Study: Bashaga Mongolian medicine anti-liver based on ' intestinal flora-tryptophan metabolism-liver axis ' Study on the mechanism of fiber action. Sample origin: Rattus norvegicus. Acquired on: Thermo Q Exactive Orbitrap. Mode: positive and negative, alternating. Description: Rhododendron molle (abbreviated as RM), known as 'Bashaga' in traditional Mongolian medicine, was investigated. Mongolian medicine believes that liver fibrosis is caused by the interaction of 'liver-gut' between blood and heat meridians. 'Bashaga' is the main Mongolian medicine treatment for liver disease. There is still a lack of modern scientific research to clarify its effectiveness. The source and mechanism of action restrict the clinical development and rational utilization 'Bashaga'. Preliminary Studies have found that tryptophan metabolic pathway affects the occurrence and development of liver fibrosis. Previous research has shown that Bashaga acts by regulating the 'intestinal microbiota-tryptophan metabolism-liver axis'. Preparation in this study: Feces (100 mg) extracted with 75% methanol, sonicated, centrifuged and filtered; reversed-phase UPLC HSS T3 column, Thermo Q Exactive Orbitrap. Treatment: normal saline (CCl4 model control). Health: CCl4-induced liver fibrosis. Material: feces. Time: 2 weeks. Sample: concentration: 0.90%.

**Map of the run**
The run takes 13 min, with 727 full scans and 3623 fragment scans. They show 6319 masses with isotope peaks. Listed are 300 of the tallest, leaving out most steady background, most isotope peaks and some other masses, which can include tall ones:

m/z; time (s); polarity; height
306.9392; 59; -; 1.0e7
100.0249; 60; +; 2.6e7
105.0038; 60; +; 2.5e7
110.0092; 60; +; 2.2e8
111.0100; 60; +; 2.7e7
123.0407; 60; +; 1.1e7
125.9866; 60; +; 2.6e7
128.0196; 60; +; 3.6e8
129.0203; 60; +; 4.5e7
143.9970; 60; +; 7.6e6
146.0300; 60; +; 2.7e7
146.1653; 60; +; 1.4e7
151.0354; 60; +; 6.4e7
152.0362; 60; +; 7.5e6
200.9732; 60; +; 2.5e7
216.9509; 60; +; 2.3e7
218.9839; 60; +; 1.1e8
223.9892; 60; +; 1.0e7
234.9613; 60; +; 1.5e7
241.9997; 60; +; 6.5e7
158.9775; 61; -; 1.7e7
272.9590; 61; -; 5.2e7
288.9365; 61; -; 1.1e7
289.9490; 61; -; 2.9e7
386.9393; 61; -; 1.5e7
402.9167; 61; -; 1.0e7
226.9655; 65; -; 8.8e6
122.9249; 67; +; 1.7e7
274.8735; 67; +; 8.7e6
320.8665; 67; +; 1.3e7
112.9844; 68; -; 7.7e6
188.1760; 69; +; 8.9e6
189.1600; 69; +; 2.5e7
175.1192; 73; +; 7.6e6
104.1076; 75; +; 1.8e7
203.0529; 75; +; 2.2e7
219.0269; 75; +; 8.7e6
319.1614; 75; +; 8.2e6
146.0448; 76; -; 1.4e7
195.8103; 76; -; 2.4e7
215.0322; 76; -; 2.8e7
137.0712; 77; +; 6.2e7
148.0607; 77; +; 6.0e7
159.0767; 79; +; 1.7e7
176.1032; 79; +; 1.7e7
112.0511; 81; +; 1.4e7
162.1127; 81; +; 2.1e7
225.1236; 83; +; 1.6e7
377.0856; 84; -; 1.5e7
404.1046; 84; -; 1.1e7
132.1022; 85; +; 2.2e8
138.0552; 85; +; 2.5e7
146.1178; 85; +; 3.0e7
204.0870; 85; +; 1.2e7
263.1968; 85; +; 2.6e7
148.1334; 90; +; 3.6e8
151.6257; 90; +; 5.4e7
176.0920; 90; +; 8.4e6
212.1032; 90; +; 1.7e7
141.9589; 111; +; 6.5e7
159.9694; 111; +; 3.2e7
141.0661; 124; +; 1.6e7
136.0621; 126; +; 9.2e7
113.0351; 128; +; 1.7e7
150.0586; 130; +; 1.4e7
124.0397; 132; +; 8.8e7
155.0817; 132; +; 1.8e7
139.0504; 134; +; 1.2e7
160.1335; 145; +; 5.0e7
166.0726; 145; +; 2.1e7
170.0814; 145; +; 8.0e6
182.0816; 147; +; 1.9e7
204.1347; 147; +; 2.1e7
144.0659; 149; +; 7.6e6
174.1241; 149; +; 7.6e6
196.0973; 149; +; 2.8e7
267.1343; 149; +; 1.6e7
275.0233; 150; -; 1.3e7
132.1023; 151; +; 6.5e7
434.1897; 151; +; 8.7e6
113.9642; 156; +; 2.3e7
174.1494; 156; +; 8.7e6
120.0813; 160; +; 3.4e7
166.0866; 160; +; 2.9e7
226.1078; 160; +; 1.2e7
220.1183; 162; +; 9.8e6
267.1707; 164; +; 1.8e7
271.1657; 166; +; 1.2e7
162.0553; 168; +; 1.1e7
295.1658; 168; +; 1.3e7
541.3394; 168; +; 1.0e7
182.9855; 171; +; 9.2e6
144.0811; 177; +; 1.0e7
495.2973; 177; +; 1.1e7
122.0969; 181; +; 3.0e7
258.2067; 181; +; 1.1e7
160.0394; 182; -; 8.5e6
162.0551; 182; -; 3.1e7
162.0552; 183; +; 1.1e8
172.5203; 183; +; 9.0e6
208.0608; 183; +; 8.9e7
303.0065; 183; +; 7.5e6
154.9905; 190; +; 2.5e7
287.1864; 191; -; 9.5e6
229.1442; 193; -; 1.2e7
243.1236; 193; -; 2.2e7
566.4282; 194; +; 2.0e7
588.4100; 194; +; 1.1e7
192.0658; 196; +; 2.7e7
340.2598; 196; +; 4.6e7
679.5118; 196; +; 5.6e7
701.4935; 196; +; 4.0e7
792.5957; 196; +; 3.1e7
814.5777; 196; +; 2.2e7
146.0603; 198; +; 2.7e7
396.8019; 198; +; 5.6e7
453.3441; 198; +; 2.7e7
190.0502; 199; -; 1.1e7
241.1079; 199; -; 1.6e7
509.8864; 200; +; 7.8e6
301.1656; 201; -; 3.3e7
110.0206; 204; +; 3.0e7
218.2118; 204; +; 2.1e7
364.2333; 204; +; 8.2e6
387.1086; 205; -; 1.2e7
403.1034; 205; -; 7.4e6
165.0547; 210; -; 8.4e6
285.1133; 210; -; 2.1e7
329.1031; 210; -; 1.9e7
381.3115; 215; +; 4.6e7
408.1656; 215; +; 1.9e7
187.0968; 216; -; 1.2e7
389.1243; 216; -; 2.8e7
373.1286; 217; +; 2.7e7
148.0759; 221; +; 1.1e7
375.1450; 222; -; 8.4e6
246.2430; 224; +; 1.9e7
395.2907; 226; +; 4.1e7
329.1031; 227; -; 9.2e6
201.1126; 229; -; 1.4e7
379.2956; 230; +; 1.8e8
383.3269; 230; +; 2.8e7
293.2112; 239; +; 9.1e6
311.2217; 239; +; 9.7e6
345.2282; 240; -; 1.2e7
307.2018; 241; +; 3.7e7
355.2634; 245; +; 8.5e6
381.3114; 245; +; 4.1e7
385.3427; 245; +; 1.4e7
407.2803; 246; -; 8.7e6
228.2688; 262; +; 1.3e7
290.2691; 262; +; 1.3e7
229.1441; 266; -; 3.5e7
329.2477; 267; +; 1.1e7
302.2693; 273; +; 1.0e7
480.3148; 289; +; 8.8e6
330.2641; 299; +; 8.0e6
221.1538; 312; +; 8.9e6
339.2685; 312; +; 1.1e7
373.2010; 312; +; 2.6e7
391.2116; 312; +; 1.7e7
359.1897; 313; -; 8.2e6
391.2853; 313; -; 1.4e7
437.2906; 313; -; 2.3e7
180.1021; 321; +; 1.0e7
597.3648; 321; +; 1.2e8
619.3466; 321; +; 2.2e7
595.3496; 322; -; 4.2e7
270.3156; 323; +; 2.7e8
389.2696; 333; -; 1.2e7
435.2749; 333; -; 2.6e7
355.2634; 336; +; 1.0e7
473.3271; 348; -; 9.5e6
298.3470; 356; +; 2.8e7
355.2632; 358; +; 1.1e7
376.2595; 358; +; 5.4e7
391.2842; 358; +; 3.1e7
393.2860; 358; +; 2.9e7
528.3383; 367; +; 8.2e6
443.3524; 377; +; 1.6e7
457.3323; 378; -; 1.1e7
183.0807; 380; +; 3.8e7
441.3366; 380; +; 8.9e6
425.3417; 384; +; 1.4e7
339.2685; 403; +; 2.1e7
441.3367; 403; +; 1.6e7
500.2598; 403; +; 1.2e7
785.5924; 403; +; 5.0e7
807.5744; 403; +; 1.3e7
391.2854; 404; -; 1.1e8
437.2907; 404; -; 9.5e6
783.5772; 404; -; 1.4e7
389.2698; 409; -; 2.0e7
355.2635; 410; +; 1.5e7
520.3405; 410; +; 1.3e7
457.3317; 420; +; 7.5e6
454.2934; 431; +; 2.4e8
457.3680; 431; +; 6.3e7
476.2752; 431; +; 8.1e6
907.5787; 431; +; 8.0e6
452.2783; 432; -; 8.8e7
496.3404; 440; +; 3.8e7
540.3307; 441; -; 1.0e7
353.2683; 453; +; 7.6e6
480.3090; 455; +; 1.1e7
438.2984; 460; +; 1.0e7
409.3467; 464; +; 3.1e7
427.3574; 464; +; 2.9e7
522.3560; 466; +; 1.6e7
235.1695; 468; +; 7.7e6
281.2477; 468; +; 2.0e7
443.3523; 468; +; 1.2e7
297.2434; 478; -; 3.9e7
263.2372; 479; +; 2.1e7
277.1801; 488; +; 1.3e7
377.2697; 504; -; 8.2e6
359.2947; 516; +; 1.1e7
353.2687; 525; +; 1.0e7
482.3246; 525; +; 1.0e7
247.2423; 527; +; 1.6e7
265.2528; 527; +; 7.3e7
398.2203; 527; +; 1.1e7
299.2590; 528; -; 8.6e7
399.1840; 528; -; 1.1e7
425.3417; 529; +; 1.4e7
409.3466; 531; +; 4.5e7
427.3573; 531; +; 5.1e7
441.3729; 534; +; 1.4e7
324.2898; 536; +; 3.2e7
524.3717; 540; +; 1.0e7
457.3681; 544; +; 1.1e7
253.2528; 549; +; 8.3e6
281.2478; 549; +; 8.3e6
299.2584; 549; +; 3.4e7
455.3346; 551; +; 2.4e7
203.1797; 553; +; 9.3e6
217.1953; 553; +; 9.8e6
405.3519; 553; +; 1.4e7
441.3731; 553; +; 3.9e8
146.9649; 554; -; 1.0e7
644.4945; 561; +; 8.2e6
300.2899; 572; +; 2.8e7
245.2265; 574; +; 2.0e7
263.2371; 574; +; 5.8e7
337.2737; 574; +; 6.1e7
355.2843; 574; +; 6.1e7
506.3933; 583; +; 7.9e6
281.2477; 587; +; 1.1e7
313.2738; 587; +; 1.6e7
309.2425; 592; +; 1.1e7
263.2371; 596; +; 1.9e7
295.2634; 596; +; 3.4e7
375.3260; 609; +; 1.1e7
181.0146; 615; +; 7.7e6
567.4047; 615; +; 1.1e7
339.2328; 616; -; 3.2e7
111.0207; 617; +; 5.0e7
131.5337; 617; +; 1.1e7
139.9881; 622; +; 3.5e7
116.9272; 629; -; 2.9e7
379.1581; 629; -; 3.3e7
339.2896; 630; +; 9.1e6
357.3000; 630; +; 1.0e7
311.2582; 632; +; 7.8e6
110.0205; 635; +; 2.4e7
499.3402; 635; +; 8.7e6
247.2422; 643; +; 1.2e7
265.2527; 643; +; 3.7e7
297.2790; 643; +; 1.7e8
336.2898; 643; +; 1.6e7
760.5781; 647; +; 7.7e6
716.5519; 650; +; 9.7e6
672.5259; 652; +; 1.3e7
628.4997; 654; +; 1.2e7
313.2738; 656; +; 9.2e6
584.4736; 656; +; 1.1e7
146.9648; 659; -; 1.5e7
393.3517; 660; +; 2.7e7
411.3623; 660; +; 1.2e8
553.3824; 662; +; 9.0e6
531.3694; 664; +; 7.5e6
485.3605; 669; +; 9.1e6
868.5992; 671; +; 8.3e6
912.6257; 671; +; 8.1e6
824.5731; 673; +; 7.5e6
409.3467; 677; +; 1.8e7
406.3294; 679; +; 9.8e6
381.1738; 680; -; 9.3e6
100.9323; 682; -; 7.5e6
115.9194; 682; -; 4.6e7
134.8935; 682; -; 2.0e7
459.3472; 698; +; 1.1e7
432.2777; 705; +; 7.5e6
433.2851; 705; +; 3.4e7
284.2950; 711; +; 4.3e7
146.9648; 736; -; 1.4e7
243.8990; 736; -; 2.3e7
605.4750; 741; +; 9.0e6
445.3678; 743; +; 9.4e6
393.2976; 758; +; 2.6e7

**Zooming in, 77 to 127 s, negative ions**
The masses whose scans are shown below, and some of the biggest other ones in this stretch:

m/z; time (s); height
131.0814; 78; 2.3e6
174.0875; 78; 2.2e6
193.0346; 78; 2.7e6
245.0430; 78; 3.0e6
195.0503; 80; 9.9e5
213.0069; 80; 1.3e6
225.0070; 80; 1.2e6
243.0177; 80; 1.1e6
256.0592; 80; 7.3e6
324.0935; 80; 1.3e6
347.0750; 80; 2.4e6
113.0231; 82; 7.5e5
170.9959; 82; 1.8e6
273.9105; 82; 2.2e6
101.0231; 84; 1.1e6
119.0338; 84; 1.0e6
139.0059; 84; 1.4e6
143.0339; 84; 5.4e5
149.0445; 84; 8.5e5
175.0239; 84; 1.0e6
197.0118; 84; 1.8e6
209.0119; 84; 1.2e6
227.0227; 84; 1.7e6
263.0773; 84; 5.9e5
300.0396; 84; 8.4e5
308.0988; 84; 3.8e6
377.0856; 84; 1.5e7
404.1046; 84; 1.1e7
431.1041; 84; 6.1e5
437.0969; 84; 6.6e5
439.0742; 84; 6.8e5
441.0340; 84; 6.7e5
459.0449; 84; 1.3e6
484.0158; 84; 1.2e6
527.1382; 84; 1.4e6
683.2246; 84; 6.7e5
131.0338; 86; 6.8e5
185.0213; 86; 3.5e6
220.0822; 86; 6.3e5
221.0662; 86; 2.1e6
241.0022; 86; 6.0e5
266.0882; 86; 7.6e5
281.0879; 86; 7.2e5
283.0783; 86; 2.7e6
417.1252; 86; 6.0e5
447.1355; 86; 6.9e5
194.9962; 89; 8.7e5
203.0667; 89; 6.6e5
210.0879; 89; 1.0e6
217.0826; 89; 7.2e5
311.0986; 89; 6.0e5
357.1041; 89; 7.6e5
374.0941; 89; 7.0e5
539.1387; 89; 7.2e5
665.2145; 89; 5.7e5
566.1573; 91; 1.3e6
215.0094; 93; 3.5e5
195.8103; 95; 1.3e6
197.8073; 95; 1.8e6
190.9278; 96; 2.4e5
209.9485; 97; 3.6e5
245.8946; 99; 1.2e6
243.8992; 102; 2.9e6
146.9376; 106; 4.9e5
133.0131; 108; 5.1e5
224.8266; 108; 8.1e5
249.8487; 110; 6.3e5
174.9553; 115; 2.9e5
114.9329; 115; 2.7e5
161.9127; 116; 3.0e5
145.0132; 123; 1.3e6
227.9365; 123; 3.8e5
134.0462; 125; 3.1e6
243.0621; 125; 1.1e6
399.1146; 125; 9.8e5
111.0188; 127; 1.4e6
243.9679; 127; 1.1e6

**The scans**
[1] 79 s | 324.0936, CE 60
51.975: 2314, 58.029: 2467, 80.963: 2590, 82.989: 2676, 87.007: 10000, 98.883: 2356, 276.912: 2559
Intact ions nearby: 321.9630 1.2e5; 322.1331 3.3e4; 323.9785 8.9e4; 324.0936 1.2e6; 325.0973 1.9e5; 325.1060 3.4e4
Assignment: Ion formula C11H18NO10-; adduct and structure open. This scan alone may not settle the call. Much of the strong signal is not assigned to this ion.

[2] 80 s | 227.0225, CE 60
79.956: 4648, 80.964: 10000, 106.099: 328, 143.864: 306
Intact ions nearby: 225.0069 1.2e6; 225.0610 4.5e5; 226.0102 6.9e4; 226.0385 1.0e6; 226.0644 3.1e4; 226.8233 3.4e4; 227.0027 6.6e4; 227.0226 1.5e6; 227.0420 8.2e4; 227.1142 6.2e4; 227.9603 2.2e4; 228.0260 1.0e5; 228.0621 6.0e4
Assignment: Ion formula C6H11O7S-; adduct and structure open. This scan alone may not settle the call.

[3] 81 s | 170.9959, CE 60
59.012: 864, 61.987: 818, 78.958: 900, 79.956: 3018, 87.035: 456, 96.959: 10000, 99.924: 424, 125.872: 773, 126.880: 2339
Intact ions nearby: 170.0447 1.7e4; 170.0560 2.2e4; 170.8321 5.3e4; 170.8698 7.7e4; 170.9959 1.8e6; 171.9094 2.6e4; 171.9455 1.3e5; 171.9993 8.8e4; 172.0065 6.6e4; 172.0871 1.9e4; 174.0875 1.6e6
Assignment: Likely inorganic or metal-containing ion. (p = 0.80)

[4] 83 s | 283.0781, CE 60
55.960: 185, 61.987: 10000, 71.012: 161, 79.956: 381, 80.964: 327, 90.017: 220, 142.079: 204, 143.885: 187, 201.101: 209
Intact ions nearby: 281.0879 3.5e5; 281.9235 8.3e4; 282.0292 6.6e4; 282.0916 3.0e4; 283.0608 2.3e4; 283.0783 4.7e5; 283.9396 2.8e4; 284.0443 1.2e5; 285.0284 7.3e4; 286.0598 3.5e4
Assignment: Likely inorganic or metal-containing ion. (p = 0.80)

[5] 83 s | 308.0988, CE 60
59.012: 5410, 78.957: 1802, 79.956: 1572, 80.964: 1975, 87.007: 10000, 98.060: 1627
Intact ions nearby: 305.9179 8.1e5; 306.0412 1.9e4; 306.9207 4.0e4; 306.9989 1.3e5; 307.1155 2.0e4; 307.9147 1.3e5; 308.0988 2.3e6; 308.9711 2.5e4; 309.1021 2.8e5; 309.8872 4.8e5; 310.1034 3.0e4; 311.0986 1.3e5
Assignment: Ion formula C11H18NO9-; adduct and structure open. Much of the strong signal is not assigned to this ion.

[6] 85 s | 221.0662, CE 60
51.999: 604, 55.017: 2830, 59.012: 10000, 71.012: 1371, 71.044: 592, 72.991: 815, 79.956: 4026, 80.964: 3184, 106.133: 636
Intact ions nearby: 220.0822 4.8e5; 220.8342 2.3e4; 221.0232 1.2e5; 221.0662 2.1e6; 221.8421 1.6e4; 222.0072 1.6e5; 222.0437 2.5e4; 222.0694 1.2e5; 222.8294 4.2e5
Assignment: Likely formula C8H14O7 ([M-H]-, ion C8H13O7-). Much of the strong signal is not assigned to this ion.

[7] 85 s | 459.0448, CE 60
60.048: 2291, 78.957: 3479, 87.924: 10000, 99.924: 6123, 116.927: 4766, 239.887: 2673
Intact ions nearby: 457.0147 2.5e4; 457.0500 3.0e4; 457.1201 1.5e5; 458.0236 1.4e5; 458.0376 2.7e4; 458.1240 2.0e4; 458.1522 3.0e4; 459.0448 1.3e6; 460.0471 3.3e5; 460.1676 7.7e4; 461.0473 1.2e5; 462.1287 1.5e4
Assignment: Likely inorganic or metal-containing ion. (p = 0.65)

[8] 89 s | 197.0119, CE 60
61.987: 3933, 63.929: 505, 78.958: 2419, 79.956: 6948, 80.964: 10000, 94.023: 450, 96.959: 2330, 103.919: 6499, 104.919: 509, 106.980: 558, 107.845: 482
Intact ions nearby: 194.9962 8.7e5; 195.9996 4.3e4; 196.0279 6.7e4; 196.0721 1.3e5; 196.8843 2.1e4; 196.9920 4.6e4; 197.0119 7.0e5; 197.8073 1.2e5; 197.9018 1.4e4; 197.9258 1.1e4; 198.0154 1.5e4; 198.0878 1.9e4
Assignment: Likely inorganic or metal-containing ion. (p = 0.80)

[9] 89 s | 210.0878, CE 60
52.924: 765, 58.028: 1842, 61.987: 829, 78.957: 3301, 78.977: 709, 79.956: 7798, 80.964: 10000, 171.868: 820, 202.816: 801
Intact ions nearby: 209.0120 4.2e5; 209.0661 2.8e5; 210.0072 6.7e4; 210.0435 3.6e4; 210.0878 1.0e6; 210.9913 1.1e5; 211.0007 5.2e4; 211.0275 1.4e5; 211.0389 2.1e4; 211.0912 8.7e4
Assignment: Likely inorganic or metal-containing ion. (p = 0.80)

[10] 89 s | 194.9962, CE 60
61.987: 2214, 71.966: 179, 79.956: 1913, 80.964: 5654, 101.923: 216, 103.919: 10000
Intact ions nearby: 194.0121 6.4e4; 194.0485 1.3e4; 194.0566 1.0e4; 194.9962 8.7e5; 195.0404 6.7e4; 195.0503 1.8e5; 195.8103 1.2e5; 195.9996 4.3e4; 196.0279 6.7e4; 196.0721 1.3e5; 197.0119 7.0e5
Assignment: Likely inorganic or metal-containing ion. (p = 0.80)

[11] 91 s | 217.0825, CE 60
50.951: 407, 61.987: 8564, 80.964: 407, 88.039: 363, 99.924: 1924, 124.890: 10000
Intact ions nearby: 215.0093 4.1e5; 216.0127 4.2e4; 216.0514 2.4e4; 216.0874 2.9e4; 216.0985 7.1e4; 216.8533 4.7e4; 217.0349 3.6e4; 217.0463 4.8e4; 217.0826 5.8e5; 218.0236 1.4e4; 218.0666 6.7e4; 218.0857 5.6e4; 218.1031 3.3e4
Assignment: Likely inorganic or metal-containing ion. (p = 0.80)

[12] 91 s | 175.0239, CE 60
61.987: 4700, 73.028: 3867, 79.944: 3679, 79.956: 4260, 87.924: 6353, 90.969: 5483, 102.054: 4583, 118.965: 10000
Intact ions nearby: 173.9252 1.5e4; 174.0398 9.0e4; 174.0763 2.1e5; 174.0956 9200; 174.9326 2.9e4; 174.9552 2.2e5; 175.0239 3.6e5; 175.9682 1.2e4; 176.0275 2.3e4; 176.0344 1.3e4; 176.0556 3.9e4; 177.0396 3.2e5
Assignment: Likely inorganic or metal-containing ion. (p = 0.80)

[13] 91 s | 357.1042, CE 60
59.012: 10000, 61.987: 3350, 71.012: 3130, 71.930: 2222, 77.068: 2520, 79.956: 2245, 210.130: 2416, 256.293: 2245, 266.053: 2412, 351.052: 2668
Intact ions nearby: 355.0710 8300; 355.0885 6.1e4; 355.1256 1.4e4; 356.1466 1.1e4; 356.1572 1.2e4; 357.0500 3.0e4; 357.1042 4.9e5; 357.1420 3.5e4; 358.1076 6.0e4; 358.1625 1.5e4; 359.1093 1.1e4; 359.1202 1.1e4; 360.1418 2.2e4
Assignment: Best ion formula, uncertain: C12H21O12-. Much of the strong signal is not assigned to this ion.

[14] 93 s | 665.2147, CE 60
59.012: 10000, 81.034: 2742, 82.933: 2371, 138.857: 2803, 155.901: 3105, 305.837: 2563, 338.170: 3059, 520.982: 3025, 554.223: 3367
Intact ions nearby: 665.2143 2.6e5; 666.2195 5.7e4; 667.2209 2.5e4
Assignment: Best ion formula, uncertain: C24H41O21-. This scan alone may not settle the call. Much of the strong signal is not assigned to this ion.

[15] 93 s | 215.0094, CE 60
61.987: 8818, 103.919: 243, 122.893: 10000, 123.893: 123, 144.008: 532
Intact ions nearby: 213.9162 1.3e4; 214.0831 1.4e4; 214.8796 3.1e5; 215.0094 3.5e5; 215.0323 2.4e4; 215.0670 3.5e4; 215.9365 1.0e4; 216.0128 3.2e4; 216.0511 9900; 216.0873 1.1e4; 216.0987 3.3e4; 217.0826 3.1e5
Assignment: Likely inorganic or metal-containing ion. (p = 0.80) The spectrum may be mixed.

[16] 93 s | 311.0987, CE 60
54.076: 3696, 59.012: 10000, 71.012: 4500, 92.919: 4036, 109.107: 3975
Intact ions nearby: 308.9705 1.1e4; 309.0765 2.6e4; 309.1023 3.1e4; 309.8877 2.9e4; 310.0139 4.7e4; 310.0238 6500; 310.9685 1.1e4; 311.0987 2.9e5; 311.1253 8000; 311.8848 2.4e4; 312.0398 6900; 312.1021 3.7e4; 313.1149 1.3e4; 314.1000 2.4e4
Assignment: Likely formula C11H20O10 ([M-H]-, ion C11H19O10-). Much of the strong signal is not assigned to this ion.

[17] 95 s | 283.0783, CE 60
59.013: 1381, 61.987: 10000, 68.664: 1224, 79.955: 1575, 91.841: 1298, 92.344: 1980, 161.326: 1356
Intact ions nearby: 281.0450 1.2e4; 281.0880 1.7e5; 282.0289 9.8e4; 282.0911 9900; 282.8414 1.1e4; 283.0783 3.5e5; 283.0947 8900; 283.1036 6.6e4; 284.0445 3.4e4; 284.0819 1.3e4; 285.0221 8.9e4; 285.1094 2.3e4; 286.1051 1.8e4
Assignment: Likely inorganic or metal-containing ion. (p = 0.80)

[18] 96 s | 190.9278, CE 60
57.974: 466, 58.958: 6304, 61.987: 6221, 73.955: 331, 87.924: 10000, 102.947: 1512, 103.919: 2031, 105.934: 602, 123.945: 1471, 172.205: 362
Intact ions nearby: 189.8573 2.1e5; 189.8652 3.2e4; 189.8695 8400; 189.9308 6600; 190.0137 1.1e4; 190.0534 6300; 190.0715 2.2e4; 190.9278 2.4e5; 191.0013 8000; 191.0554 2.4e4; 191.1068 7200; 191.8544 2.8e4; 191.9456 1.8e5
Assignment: Likely inorganic or metal-containing ion. (p = 0.80)

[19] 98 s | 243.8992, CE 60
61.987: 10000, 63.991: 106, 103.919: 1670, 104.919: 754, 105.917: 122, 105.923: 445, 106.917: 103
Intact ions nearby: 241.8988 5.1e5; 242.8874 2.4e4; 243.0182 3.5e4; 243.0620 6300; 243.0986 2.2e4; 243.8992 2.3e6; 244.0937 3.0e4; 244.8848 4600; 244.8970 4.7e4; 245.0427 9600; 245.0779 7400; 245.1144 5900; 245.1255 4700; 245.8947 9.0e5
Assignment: Likely inorganic or metal-containing ion. (p = 0.80)

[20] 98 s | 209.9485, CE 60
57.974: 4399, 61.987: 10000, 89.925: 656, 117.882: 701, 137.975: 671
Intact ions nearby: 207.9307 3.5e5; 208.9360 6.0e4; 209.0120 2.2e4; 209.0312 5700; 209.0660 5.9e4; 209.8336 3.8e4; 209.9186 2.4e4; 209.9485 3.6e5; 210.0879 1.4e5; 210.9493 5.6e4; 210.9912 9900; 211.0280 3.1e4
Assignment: Likely inorganic or metal-containing ion. (p = 0.80)

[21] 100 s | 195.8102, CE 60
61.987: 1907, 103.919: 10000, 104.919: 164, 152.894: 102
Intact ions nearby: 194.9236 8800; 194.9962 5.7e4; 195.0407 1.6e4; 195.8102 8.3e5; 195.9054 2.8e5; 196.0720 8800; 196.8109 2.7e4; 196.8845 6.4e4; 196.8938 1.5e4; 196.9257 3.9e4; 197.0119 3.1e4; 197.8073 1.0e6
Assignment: Likely inorganic or metal-containing ion. This scan alone may not settle the call. (p = 0.78)

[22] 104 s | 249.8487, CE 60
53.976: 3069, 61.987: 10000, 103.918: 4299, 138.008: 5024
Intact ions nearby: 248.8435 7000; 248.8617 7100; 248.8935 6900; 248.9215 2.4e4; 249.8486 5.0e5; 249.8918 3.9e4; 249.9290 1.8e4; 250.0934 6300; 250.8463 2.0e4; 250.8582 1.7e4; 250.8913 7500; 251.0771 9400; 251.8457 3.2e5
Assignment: Likely inorganic or metal-containing ion. (p = 0.65)

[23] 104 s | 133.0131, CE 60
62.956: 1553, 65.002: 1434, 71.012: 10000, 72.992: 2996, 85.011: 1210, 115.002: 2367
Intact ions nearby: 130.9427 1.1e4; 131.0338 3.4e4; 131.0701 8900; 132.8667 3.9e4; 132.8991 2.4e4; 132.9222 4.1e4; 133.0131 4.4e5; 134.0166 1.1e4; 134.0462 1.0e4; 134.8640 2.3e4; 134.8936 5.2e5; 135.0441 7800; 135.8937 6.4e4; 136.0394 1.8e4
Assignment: Best ion formula, uncertain: C4H5O5-. Much of the strong signal is not assigned to this ion.

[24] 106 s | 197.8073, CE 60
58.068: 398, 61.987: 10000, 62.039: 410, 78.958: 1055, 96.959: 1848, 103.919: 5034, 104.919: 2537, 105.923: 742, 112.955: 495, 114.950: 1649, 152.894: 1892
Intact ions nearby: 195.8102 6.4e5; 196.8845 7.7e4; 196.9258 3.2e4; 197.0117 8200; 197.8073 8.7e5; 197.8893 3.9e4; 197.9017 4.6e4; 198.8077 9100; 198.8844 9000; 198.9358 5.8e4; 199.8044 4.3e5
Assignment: Likely inorganic or metal-containing ion. (p = 0.80)

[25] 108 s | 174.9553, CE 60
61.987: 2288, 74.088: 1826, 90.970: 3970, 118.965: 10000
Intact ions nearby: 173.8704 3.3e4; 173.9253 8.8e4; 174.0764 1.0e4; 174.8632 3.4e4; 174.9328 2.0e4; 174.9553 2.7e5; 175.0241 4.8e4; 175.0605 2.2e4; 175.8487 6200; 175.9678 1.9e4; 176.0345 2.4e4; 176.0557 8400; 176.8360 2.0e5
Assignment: Likely inorganic or metal-containing ion. (p = 0.80)

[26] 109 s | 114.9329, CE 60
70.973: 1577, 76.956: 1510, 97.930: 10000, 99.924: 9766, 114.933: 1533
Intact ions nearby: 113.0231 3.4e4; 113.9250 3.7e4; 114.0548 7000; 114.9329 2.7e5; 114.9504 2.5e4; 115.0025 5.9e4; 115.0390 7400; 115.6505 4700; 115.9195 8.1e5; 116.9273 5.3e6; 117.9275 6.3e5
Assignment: Likely inorganic or metal-containing ion. (p = 0.65)

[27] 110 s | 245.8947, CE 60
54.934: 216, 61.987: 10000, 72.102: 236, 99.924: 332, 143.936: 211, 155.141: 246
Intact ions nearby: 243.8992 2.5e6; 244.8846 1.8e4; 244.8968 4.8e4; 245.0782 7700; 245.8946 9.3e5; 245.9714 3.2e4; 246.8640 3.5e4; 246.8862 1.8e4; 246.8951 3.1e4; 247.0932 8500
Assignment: Likely inorganic or metal-containing ion. This scan alone may not settle the call. (p = 0.78)

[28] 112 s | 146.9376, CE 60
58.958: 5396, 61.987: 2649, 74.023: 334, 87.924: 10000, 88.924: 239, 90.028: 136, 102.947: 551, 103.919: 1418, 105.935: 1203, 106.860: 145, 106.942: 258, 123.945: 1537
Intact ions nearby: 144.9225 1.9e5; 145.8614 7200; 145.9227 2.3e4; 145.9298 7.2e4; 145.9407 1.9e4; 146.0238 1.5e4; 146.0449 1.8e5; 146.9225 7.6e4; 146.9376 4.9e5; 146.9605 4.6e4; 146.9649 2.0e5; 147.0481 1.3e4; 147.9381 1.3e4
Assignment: Likely inorganic or metal-containing ion. (p = 0.80)

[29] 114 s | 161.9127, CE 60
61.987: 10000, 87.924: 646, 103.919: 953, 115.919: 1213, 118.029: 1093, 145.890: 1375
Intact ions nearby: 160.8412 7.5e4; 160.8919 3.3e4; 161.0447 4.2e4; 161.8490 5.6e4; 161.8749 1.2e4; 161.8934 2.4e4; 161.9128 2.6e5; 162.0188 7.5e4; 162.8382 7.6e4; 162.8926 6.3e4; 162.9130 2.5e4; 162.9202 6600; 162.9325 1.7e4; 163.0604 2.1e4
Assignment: Likely inorganic or metal-containing ion. (p = 0.80)

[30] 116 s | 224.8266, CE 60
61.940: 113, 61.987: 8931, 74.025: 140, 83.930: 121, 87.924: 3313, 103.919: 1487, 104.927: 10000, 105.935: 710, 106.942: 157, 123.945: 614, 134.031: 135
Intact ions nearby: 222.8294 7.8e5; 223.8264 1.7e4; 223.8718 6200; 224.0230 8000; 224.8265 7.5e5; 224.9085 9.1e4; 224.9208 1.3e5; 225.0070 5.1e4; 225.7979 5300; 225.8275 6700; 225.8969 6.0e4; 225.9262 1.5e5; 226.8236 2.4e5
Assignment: Likely inorganic or metal-containing ion. (p = 0.80)

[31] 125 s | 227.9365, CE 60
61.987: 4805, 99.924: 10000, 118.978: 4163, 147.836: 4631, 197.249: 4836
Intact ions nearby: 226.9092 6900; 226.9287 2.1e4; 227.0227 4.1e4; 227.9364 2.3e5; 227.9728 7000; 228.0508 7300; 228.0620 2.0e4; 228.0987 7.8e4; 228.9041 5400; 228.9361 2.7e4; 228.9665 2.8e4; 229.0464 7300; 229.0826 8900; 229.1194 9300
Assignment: Likely inorganic or metal-containing ion. (p = 0.65)

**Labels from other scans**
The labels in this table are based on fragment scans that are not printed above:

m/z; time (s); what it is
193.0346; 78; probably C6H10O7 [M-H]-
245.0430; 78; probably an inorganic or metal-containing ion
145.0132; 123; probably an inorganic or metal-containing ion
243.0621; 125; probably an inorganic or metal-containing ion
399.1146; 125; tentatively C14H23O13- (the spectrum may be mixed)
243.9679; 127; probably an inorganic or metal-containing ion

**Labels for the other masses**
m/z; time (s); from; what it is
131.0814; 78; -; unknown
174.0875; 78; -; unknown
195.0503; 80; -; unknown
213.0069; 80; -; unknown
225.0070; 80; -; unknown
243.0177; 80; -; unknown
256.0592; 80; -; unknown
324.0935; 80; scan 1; probably C11H18NO10- (the spectrum may be mixed)
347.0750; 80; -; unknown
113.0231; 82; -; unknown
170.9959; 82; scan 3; probably an inorganic or metal-containing ion
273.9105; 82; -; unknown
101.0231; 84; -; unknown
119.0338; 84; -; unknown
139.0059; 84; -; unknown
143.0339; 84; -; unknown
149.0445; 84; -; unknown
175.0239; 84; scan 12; probably an inorganic or metal-containing ion
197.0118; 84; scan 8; probably an inorganic or metal-containing ion
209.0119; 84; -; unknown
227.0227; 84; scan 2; probably C6H11O7S-
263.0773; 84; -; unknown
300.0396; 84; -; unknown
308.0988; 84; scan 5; probably C11H18NO9- (the spectrum may be mixed)
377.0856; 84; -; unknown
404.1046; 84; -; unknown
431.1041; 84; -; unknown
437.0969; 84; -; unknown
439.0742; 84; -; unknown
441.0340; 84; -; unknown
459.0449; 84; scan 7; probably an inorganic or metal-containing ion
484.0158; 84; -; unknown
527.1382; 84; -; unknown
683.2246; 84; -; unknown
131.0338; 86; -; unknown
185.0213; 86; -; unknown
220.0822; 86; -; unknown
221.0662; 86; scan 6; probably C8H14O7 [M-H]- (the spectrum may be mixed)
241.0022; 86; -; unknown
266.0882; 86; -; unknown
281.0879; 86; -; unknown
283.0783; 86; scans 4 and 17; probably an inorganic or metal-containing ion
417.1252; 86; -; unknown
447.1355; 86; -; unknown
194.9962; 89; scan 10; probably an inorganic or metal-containing ion
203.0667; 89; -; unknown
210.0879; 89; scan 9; probably an inorganic or metal-containing ion
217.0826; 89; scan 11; probably an inorganic or metal-containing ion
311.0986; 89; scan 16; probably C11H20O10 [M-H]- (the spectrum may be mixed)
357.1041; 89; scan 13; tentatively C12H21O12- (the spectrum may be mixed)
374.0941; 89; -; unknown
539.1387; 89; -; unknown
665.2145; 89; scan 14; tentatively C24H41O21- (the spectrum may be mixed)
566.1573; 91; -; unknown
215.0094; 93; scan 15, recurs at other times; probably an inorganic or metal-containing ion (perhaps background, or a peak's tail)
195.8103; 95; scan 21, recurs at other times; probably an inorganic or metal-containing ion (perhaps background, or a peak's tail)
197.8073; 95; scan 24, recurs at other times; probably an inorganic or metal-containing ion (perhaps background, or a peak's tail)
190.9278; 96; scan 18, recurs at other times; probably an inorganic or metal-containing ion (perhaps background, or a peak's tail)
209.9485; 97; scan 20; probably an inorganic or metal-containing ion
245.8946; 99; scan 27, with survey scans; probably an isotope peak of 243.8992
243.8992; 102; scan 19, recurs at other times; probably an inorganic or metal-containing ion (perhaps background, or a peak's tail)
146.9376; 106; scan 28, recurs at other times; probably an inorganic or metal-containing ion (perhaps background, or a peak's tail)
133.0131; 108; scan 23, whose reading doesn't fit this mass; unknown
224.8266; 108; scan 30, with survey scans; probably an isotope peak of 222.8295
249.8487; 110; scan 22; probably an inorganic or metal-containing ion
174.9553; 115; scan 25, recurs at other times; probably an inorganic or metal-containing ion (perhaps background, or a peak's tail)
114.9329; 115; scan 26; probably an inorganic or metal-containing ion
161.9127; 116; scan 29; probably an inorganic or metal-containing ion
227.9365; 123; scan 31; probably an inorganic or metal-containing ion
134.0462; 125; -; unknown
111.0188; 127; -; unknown